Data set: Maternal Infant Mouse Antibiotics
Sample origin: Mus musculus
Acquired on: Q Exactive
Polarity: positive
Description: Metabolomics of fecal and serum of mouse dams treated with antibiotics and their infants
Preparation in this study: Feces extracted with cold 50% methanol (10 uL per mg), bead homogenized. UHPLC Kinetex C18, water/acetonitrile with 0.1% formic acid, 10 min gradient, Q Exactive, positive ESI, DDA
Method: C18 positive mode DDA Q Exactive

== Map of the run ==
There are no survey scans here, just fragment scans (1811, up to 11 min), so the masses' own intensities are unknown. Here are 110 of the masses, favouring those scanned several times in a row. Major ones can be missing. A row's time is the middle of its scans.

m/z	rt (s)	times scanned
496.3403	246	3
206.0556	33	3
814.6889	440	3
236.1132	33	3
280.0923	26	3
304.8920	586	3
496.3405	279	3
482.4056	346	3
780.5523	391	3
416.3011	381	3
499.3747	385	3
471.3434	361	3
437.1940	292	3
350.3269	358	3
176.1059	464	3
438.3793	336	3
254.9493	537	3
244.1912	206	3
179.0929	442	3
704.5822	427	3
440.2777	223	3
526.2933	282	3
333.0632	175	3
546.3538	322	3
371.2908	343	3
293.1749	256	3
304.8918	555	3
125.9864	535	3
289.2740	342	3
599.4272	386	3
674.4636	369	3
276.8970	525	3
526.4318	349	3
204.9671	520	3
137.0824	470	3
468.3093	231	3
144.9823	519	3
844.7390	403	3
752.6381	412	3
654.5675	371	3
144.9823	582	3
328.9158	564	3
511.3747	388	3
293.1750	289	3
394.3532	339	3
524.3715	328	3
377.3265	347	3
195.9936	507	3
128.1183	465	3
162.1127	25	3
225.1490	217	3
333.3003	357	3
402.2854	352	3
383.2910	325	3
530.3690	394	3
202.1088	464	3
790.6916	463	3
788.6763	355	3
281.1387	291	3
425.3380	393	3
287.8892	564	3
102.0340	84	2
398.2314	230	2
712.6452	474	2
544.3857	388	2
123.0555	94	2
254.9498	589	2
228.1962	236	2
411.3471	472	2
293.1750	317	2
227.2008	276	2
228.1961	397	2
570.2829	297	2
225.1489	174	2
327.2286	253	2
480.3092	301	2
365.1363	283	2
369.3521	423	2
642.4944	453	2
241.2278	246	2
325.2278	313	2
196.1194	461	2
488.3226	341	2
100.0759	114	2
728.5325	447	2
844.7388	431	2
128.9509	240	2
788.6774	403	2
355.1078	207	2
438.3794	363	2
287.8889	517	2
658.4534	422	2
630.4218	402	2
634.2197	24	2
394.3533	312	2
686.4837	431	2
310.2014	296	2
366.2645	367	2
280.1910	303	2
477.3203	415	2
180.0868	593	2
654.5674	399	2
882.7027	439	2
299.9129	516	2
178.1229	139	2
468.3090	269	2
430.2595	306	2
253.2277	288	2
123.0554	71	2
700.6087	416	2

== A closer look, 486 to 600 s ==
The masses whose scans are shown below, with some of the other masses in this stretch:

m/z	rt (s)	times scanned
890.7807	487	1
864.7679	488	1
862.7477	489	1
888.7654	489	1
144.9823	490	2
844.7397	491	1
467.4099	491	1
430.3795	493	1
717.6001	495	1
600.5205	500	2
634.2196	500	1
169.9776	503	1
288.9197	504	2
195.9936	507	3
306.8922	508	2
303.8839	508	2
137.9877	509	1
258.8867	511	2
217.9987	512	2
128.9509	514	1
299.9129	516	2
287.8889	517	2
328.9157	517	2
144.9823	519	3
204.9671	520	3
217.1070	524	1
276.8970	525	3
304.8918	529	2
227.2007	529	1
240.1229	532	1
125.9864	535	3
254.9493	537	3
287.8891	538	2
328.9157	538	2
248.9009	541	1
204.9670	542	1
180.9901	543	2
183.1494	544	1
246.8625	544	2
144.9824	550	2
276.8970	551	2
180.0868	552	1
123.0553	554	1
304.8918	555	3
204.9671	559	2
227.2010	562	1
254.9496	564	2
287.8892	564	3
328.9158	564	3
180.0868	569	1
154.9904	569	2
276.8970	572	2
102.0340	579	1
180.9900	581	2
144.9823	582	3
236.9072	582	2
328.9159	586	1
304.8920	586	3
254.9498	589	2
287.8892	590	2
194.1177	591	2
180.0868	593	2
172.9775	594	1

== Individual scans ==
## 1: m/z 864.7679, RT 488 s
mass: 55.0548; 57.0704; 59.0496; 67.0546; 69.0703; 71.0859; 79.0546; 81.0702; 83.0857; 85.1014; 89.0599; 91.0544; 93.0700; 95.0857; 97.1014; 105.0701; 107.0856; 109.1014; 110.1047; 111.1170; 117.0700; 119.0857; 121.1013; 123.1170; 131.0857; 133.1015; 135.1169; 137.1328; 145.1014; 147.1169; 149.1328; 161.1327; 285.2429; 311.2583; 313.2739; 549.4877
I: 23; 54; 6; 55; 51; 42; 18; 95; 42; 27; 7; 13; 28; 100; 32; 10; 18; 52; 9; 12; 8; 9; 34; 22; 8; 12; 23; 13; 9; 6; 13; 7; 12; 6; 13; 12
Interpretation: Best ion formula, uncertain: C53H102NO7+.
Peak assignments: 55.0548 = C4H7+ | 57.0704 = C4H9+ | 59.0496 = C3H7O+ | 67.0546 = C5H7+ | 69.0703 = C5H9+ | 71.0859 = C5H11+ | 79.0546 = C6H7+ | 81.0702 = C6H9+ | 83.0857 = C6H11+ | 85.1014 = C6H13+ | 91.0544 = C7H7+ | 93.0700 = C7H9+ | 95.0857 = C7H11+ | 97.1014 = C7H13+ | 105.0701 = C8H9+ | 107.0856 = C8H11+ | 109.1014 = C8H13+ | 111.1170 = C8H15+ | 117.0700 = C9H9+ | 119.0857 = C9H11+ | 121.1013 = C9H13+ | 123.1170 = C9H15+ | 131.0857 = C10H11+ | 133.1015 = C10H13+ | 135.1169 = C10H15+ | 137.1328 = C10H17+ | 145.1014 = C11H13+ | 147.1169 = C11H15+ | 149.1328 = C11H17+ | 161.1327 = C12H17+ | 285.2429 = C17H33O3+ | 311.2583 = C19H35O3+ | 313.2739 = C19H37O3+ | 549.4877 = C35H65O4+

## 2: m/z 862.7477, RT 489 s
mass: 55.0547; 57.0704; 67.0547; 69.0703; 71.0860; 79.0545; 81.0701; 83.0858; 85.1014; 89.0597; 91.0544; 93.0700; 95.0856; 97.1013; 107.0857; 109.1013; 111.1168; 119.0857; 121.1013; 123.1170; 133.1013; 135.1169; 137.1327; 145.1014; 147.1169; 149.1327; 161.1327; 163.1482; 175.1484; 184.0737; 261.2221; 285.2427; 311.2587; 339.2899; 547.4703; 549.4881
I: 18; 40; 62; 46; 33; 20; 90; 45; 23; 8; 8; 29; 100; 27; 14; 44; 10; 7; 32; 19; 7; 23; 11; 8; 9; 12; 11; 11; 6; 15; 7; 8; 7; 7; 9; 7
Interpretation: Best ion formula, uncertain: C53H100NO7+.
Peak assignments: 55.0547 = C4H7+ | 57.0704 = C4H9+ | 67.0547 = C5H7+ | 69.0703 = C5H9+ | 71.0860 = C5H11+ | 79.0545 = C6H7+ | 81.0701 = C6H9+ | 83.0858 = C6H11+ | 85.1014 = C6H13+ | 91.0544 = C7H7+ | 93.0700 = C7H9+ | 95.0856 = C7H11+ | 97.1013 = C7H13+ | 107.0857 = C8H11+ | 109.1013 = C8H13+ | 111.1168 = C8H15+ | 119.0857 = C9H11+ | 121.1013 = C9H13+ | 123.1170 = C9H15+ | 133.1013 = C10H13+ | 135.1169 = C10H15+ | 137.1327 = C10H17+ | 145.1014 = C11H13+ | 147.1169 = C11H15+ | 149.1327 = C11H17+ | 161.1327 = C12H17+ | 163.1482 = C12H19+ | 175.1484 = C13H19+ | 261.2221 = C18H29O+ | 285.2427 = C17H33O3+ | 311.2587 = C19H35O3+ | 339.2899 = C21H39O3+ | 549.4881 = C35H65O4+

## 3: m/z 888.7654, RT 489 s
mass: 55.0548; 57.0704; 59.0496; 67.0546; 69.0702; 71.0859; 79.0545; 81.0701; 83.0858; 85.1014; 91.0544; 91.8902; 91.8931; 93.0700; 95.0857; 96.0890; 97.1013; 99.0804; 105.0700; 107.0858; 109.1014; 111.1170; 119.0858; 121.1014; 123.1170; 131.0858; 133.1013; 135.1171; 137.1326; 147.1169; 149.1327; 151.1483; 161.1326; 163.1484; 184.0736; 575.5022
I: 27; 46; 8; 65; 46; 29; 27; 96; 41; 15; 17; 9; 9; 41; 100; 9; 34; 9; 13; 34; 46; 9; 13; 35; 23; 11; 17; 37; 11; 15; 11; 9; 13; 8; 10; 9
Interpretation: Ion C55H102NO7+, likely [M+NH4]+ of C55H98O7; structure open. Confidence 0.85.
Peak assignments: 55.0548 = C4H7+ | 57.0704 = C4H9+ | 59.0496 = C3H7O+ | 67.0546 = C5H7+ | 69.0702 = C5H9+ | 71.0859 = C5H11+ | 79.0545 = C6H7+ | 81.0701 = C6H9+ | 83.0858 = C6H11+ | 85.1014 = C6H13+ | 91.0544 = C7H7+ | 93.0700 = C7H9+ | 95.0857 = C7H11+ | 97.1013 = C7H13+ | 99.0804 = C6H11O+ | 105.0700 = C8H9+ | 107.0858 = C8H11+ | 109.1014 = C8H13+ | 111.1170 = C8H15+ | 119.0858 = C9H11+ | 121.1014 = C9H13+ | 123.1170 = C9H15+ | 131.0858 = C10H11+ | 133.1013 = C10H13+ | 135.1171 = C10H15+ | 137.1326 = C10H17+ | 147.1169 = C11H15+ | 149.1327 = C11H17+ | 151.1483 = C11H19+ | 161.1326 = C12H17+ | 163.1484 = C12H19+

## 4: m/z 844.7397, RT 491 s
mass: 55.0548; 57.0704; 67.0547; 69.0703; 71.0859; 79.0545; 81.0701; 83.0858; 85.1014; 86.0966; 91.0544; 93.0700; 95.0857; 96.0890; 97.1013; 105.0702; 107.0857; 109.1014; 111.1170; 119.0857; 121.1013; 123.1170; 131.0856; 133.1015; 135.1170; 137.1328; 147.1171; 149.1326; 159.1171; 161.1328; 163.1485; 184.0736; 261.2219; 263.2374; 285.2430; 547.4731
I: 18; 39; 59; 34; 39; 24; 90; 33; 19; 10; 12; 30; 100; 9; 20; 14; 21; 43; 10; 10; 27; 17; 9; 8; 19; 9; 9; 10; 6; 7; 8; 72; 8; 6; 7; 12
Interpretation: Low-mass fragments fit 163.1485 C12H19+, 161.1328 C12H17+, 159.1171 C12H15+, 149.1326 C11H17+, 147.1171 C11H15+, 137.1328 C10H17+, 135.1170 C10H15+, 133.1015 C10H13+, 131.0856 C10H11+, 123.1170 C9H15+, 121.1013 C9H13+, 119.0857 C9H11+, 111.1170 C8H15+, 109.1014 C8H13+, 107.0857 C8H11+, 105.0702 C8H9+, 97.1013 C7H13+, 95.0857 C7H11+, 93.0700 C7H9+, 91.0544 C7H7+, 86.0966 C5H12N+, 85.1014 C6H13+, 83.0858 C6H11+, 81.0701 C6H9+, 79.0545 C6H7+, 71.0859 C5H11+, 69.0703 C5H9+, 67.0547 C5H7+.

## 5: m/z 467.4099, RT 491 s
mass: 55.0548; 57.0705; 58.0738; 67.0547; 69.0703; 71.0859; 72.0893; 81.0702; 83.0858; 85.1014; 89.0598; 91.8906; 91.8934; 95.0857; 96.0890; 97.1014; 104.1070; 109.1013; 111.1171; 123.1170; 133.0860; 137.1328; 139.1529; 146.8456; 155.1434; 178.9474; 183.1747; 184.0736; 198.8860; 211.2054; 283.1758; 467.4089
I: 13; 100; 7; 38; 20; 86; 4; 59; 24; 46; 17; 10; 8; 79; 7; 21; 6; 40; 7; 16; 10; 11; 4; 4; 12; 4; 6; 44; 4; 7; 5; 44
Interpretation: Low-mass fragments fit 155.1434 C10H19O+, 137.1328 C10H17+, 133.0860 C6H13O3+, 123.1170 C9H15+, 111.1171 C8H15+, 109.1013 C8H13+, 104.1070 C5H14NO+, 97.1014 C7H13+, 95.0857 C7H11+, 89.0598 C4H9O2+, 85.1014 C6H13+, 83.0858 C6H11+, 81.0702 C6H9+, 71.0859 C5H11+, 69.0703 C5H9+, 67.0547 C5H7+. Possible markers: 89.0598 (polyethylene glycol unit).

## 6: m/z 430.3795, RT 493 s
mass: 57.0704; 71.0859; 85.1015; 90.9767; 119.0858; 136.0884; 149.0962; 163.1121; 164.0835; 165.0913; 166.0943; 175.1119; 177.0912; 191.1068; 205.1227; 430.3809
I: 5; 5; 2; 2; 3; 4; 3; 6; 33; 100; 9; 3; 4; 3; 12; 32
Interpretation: Low-mass fragments fit 165.0913 C10H13O2+, 163.1121 C11H15O+. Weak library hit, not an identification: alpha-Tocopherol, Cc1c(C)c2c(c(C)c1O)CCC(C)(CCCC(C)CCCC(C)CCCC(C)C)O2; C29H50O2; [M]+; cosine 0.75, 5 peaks.

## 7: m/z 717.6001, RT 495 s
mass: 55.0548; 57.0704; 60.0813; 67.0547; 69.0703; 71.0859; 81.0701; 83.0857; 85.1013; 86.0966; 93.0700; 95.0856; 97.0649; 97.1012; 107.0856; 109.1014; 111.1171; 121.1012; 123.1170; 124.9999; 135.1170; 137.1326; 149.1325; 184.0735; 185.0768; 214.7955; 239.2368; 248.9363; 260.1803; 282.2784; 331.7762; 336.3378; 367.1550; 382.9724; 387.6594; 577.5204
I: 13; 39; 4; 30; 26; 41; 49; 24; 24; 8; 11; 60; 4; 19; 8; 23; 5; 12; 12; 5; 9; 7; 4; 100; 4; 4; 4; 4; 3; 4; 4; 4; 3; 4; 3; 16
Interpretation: Low-mass fragments fit 137.1326 C10H17+, 135.1170 C10H15+, 123.1170 C9H15+, 121.1012 C9H13+, 111.1171 C8H15+, 109.1014 C8H13+, 107.0856 C8H11+, 97.1012 C7H13+, 95.0856 C7H11+, 93.0700 C7H9+, 86.0966 C5H12N+, 85.1013 C6H13+, 83.0857 C6H11+, 81.0701 C6H9+, 71.0859 C5H11+, 69.0703 C5H9+, 67.0547 C5H7+, 57.0704 C4H9+.

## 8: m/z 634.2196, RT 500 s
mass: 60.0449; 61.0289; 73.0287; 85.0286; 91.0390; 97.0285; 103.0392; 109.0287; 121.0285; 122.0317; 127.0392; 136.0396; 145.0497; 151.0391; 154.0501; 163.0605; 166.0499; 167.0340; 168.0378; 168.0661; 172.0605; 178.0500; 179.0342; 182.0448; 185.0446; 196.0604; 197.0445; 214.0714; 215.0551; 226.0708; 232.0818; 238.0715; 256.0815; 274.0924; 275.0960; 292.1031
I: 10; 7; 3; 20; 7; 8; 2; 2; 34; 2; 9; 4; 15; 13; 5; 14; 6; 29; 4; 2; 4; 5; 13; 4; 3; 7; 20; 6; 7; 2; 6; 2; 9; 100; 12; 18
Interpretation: Ion C23H40NO19+, likely [M+H]+ of C23H39NO19; structure open. Confidence 1.00.
Peak assignments: 60.0449 = C2H6NO+ | 61.0289 = C2H5O2+ | 85.0286 = C4H5O2+ | 91.0390 = C3H7O3+ | 97.0285 = C5H5O2+ | 121.0285 = C7H5O2+ | 127.0392 = C6H7O3+ | 145.0497 = C6H9O4+ | 151.0391 = C8H7O3+ | 154.0501 = C7H8NO3+ | 163.0605 = C6H11O5+ | 166.0499 = C8H8NO3+ | 167.0340 = C8H7O4+ | 178.0500 = C9H8NO3+ | 179.0342 = C9H7O4+ | 196.0604 = C9H10NO4+ | 197.0445 = C9H9O5+ | 214.0714 = C9H12NO5+ | 215.0551 = C9H11O6+ | 232.0818 = C9H14NO6+ | 256.0815 = C11H14NO6+ | 274.0924 = C11H16NO7+ | 292.1031 = C11H18NO8+

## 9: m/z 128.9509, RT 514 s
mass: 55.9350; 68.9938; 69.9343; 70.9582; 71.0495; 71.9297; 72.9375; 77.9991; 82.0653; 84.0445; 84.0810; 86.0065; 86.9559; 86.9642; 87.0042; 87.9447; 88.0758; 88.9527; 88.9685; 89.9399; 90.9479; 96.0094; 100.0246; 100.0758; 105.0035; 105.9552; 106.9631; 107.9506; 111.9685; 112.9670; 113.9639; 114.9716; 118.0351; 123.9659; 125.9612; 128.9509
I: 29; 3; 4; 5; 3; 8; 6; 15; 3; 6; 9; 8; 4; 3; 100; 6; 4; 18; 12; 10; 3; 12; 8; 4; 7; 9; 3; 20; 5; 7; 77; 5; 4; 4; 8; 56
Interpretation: Best ion formula, uncertain: C2H3Cl2O2+. This spectrum alone may not be enough to confirm it. Some main peaks are unassigned, so the spectrum may be mixed.

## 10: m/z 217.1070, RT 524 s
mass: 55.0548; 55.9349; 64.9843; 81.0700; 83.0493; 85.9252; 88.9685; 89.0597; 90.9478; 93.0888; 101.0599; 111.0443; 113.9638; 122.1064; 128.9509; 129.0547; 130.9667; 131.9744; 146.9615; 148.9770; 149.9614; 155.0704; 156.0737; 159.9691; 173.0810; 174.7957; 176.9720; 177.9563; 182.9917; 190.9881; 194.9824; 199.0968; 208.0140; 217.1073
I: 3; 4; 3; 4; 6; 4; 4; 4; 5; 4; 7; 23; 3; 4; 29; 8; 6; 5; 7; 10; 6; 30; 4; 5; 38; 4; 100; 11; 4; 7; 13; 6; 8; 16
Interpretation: Best ion formula, uncertain: C10H17O5+. This scan alone may not settle the call. Some main peaks are unassigned, so the spectrum may be mixed.

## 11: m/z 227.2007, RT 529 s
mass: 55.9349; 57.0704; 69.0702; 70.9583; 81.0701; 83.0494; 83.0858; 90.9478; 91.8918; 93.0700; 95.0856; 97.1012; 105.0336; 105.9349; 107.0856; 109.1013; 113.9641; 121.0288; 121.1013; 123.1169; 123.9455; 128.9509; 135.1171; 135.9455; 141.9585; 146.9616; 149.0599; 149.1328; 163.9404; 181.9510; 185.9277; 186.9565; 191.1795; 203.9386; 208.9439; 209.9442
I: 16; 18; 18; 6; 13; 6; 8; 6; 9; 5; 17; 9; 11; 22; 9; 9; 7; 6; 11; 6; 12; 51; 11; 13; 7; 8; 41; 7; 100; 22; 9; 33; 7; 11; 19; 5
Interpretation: Best ion formula, uncertain: C14H27O2+. This spectrum alone may not be enough to confirm it. Some main peaks are unassigned, so the spectrum may be mixed.

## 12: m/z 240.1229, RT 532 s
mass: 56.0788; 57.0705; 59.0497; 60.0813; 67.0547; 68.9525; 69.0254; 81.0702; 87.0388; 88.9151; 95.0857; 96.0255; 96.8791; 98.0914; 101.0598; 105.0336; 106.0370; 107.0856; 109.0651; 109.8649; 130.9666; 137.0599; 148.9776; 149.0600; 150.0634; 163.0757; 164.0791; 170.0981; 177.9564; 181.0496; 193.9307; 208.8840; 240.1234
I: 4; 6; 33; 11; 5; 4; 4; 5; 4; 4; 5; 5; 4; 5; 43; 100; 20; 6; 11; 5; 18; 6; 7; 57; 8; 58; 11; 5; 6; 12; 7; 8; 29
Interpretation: Precursor loses C3H9N to 181.0496, C3H9NO2 to 149.0600. Low-mass fragments fit 137.0599 C8H9O2+, 109.0651 C7H9O+, 107.0856 C8H11+, 101.0598 C5H9O2+, 95.0857 C7H11+, 60.0813 C3H10N+. Formula candidates: C12H18NO4+ 0.32.

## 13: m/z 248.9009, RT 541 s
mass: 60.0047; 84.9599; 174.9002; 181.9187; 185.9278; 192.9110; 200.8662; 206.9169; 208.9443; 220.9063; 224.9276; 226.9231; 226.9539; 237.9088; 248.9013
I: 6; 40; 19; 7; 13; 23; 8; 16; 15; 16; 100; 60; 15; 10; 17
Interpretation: Likely inorganic or metal-containing ion. Confidence 0.80.

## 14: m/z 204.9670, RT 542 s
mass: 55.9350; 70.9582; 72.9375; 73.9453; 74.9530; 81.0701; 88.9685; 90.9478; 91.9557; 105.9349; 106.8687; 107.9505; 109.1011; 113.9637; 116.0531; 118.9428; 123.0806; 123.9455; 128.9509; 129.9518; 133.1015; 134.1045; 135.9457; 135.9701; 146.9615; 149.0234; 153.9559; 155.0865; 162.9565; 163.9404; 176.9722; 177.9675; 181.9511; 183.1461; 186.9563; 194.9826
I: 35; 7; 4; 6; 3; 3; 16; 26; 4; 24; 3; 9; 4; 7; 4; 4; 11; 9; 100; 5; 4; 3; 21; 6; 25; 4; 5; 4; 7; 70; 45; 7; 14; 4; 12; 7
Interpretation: Likely inorganic or metal-containing ion. Confidence 0.80.

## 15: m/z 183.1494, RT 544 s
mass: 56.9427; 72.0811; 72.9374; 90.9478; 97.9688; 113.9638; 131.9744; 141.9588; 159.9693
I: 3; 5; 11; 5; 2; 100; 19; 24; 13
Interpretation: Likely inorganic or metal-containing ion. Confidence 0.80.

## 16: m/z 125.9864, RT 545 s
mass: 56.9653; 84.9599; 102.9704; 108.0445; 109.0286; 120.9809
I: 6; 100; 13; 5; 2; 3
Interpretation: Likely calcium adduct ion: CaC3H4NO2+. Confidence 0.65.

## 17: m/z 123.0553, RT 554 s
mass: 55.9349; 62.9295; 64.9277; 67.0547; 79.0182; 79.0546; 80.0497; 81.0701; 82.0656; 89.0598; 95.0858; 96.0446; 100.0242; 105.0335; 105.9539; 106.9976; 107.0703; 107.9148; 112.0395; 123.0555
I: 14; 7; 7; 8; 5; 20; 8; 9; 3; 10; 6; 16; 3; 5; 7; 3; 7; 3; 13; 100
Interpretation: Composition C6H7N2O+; not identified further.

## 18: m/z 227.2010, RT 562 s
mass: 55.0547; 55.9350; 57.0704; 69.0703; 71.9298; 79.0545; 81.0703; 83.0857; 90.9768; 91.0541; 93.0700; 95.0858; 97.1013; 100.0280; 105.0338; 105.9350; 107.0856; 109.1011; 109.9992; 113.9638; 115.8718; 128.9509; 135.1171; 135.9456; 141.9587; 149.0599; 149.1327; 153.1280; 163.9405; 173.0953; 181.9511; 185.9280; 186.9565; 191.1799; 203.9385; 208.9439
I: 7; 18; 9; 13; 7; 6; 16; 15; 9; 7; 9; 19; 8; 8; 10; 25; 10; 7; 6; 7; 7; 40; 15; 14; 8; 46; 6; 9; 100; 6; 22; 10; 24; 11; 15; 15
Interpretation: Best ion formula, uncertain: C14H27O2+. This spectrum alone may not be enough to confirm it. Some main peaks are unassigned, so the spectrum may be mixed.

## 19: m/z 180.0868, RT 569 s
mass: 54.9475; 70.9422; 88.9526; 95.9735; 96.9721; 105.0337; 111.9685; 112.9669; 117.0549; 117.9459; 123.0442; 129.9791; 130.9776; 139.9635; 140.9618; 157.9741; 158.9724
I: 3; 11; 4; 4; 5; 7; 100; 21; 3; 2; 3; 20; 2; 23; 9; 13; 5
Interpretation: Best ion formula, uncertain: C6H14NO5+. This spectrum alone may not be enough to confirm it. Some main peaks are unassigned, so the spectrum may be mixed.

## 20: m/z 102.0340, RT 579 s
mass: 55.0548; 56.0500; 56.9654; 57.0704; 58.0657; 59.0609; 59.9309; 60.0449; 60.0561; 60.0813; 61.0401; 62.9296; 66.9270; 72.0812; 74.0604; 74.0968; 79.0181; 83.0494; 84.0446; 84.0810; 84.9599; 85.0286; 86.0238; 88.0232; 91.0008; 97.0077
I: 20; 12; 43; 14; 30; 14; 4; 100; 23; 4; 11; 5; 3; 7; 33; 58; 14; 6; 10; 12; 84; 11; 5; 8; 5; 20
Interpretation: No annotation.

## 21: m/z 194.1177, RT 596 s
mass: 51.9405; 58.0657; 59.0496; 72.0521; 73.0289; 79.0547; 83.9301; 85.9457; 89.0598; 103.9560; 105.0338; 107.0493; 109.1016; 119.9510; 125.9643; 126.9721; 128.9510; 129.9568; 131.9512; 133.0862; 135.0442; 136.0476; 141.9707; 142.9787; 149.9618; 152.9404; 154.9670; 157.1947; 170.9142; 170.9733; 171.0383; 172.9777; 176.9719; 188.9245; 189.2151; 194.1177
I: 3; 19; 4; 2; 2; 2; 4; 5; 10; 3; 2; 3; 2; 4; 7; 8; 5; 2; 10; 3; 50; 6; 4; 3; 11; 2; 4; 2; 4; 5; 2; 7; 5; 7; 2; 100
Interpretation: Best ion formula, uncertain: C11H16NO2+. Confidence 0.66.
Peak assignments: 58.0657 = C3H8N+ (loss of C8H8O2) | 59.0496 = C3H7O+ (loss of C8H9NO) | 73.0289 = C3H5O2+ (loss of C8H11N) | 107.0493 = C7H7O+ (loss of C4H9NO) | 109.1016 = C8H13+ (loss of C3H3NO2) | 135.0442 = C8H7O2+ (loss of C3H9N) | 194.1177 = C11H16NO2+ (precursor)
Possible structures for C11H16NO2 [M]+ (probability): (3-carboxyphenyl)methyl-trimethylazanium, C[N+](C)(C)Cc1cccc(C(=O)O)c1 (28%) | (4-carboxyphenyl)methyl-trimethylazanium, C[N+](C)(C)Cc1ccc(C(=O)O)cc1 (5%) | none of these (67%)

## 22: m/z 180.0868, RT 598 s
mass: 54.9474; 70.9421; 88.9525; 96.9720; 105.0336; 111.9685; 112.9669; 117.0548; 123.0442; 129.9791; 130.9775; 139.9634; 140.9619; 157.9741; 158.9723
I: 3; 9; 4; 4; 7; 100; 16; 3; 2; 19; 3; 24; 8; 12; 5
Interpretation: Best ion formula, uncertain: C6H14NO5+. This spectrum alone may not be enough to confirm it. Some main peaks are unassigned, so the spectrum may be mixed.

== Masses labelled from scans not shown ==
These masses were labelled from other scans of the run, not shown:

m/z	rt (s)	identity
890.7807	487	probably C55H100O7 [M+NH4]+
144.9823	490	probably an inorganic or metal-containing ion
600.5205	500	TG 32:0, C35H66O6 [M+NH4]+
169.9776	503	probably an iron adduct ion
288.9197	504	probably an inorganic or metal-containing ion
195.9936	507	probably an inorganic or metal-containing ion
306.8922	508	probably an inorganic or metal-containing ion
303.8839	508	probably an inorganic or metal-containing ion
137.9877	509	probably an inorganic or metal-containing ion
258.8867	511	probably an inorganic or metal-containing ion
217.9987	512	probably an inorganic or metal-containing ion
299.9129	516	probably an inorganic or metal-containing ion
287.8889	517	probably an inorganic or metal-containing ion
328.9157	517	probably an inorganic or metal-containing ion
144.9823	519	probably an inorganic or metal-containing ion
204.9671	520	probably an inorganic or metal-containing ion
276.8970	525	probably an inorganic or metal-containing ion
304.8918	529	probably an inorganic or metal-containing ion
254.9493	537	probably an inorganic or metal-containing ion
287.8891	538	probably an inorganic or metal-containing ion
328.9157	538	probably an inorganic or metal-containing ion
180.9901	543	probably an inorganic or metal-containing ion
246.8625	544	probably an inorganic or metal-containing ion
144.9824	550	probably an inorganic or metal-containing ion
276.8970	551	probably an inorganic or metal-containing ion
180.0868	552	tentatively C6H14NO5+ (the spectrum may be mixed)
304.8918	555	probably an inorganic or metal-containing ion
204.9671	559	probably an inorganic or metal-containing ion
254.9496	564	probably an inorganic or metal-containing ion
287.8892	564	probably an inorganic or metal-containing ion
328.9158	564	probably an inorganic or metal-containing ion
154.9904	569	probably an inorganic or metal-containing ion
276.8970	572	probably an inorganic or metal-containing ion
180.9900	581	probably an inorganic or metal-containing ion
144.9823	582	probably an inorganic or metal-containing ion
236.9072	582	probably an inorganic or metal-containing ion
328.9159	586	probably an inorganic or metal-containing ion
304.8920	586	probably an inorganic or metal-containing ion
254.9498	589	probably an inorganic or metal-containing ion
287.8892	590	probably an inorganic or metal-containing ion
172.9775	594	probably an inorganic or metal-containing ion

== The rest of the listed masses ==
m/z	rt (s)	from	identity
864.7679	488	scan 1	tentatively C53H102NO7+
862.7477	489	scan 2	tentatively C53H100NO7+
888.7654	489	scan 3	probably C55H98O7 [M+NH4]+
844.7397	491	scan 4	unknown
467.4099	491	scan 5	unknown
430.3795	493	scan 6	unknown
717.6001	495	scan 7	unknown
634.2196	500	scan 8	probably C23H39NO19 [M+H]+
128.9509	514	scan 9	tentatively C2H3Cl2O2+ (the spectrum may be mixed)
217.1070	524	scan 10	tentatively C10H17O5+ (the spectrum may be mixed)
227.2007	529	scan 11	tentatively C14H27O2+ (the spectrum may be mixed)
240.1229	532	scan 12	unknown
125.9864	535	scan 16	probably a calcium adduct ion
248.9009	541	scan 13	probably an inorganic or metal-containing ion
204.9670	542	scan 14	probably an inorganic or metal-containing ion
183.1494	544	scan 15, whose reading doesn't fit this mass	unknown
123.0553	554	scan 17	probably C6H7N2O+
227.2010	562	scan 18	tentatively C14H27O2+ (the spectrum may be mixed)
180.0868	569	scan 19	tentatively C6H14NO5+ (the spectrum may be mixed)
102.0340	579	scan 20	unknown
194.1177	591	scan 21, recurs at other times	tentatively C11H16NO2+ (perhaps background, or a peak's tail)
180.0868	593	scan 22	tentatively C6H14NO5+ (the spectrum may be mixed)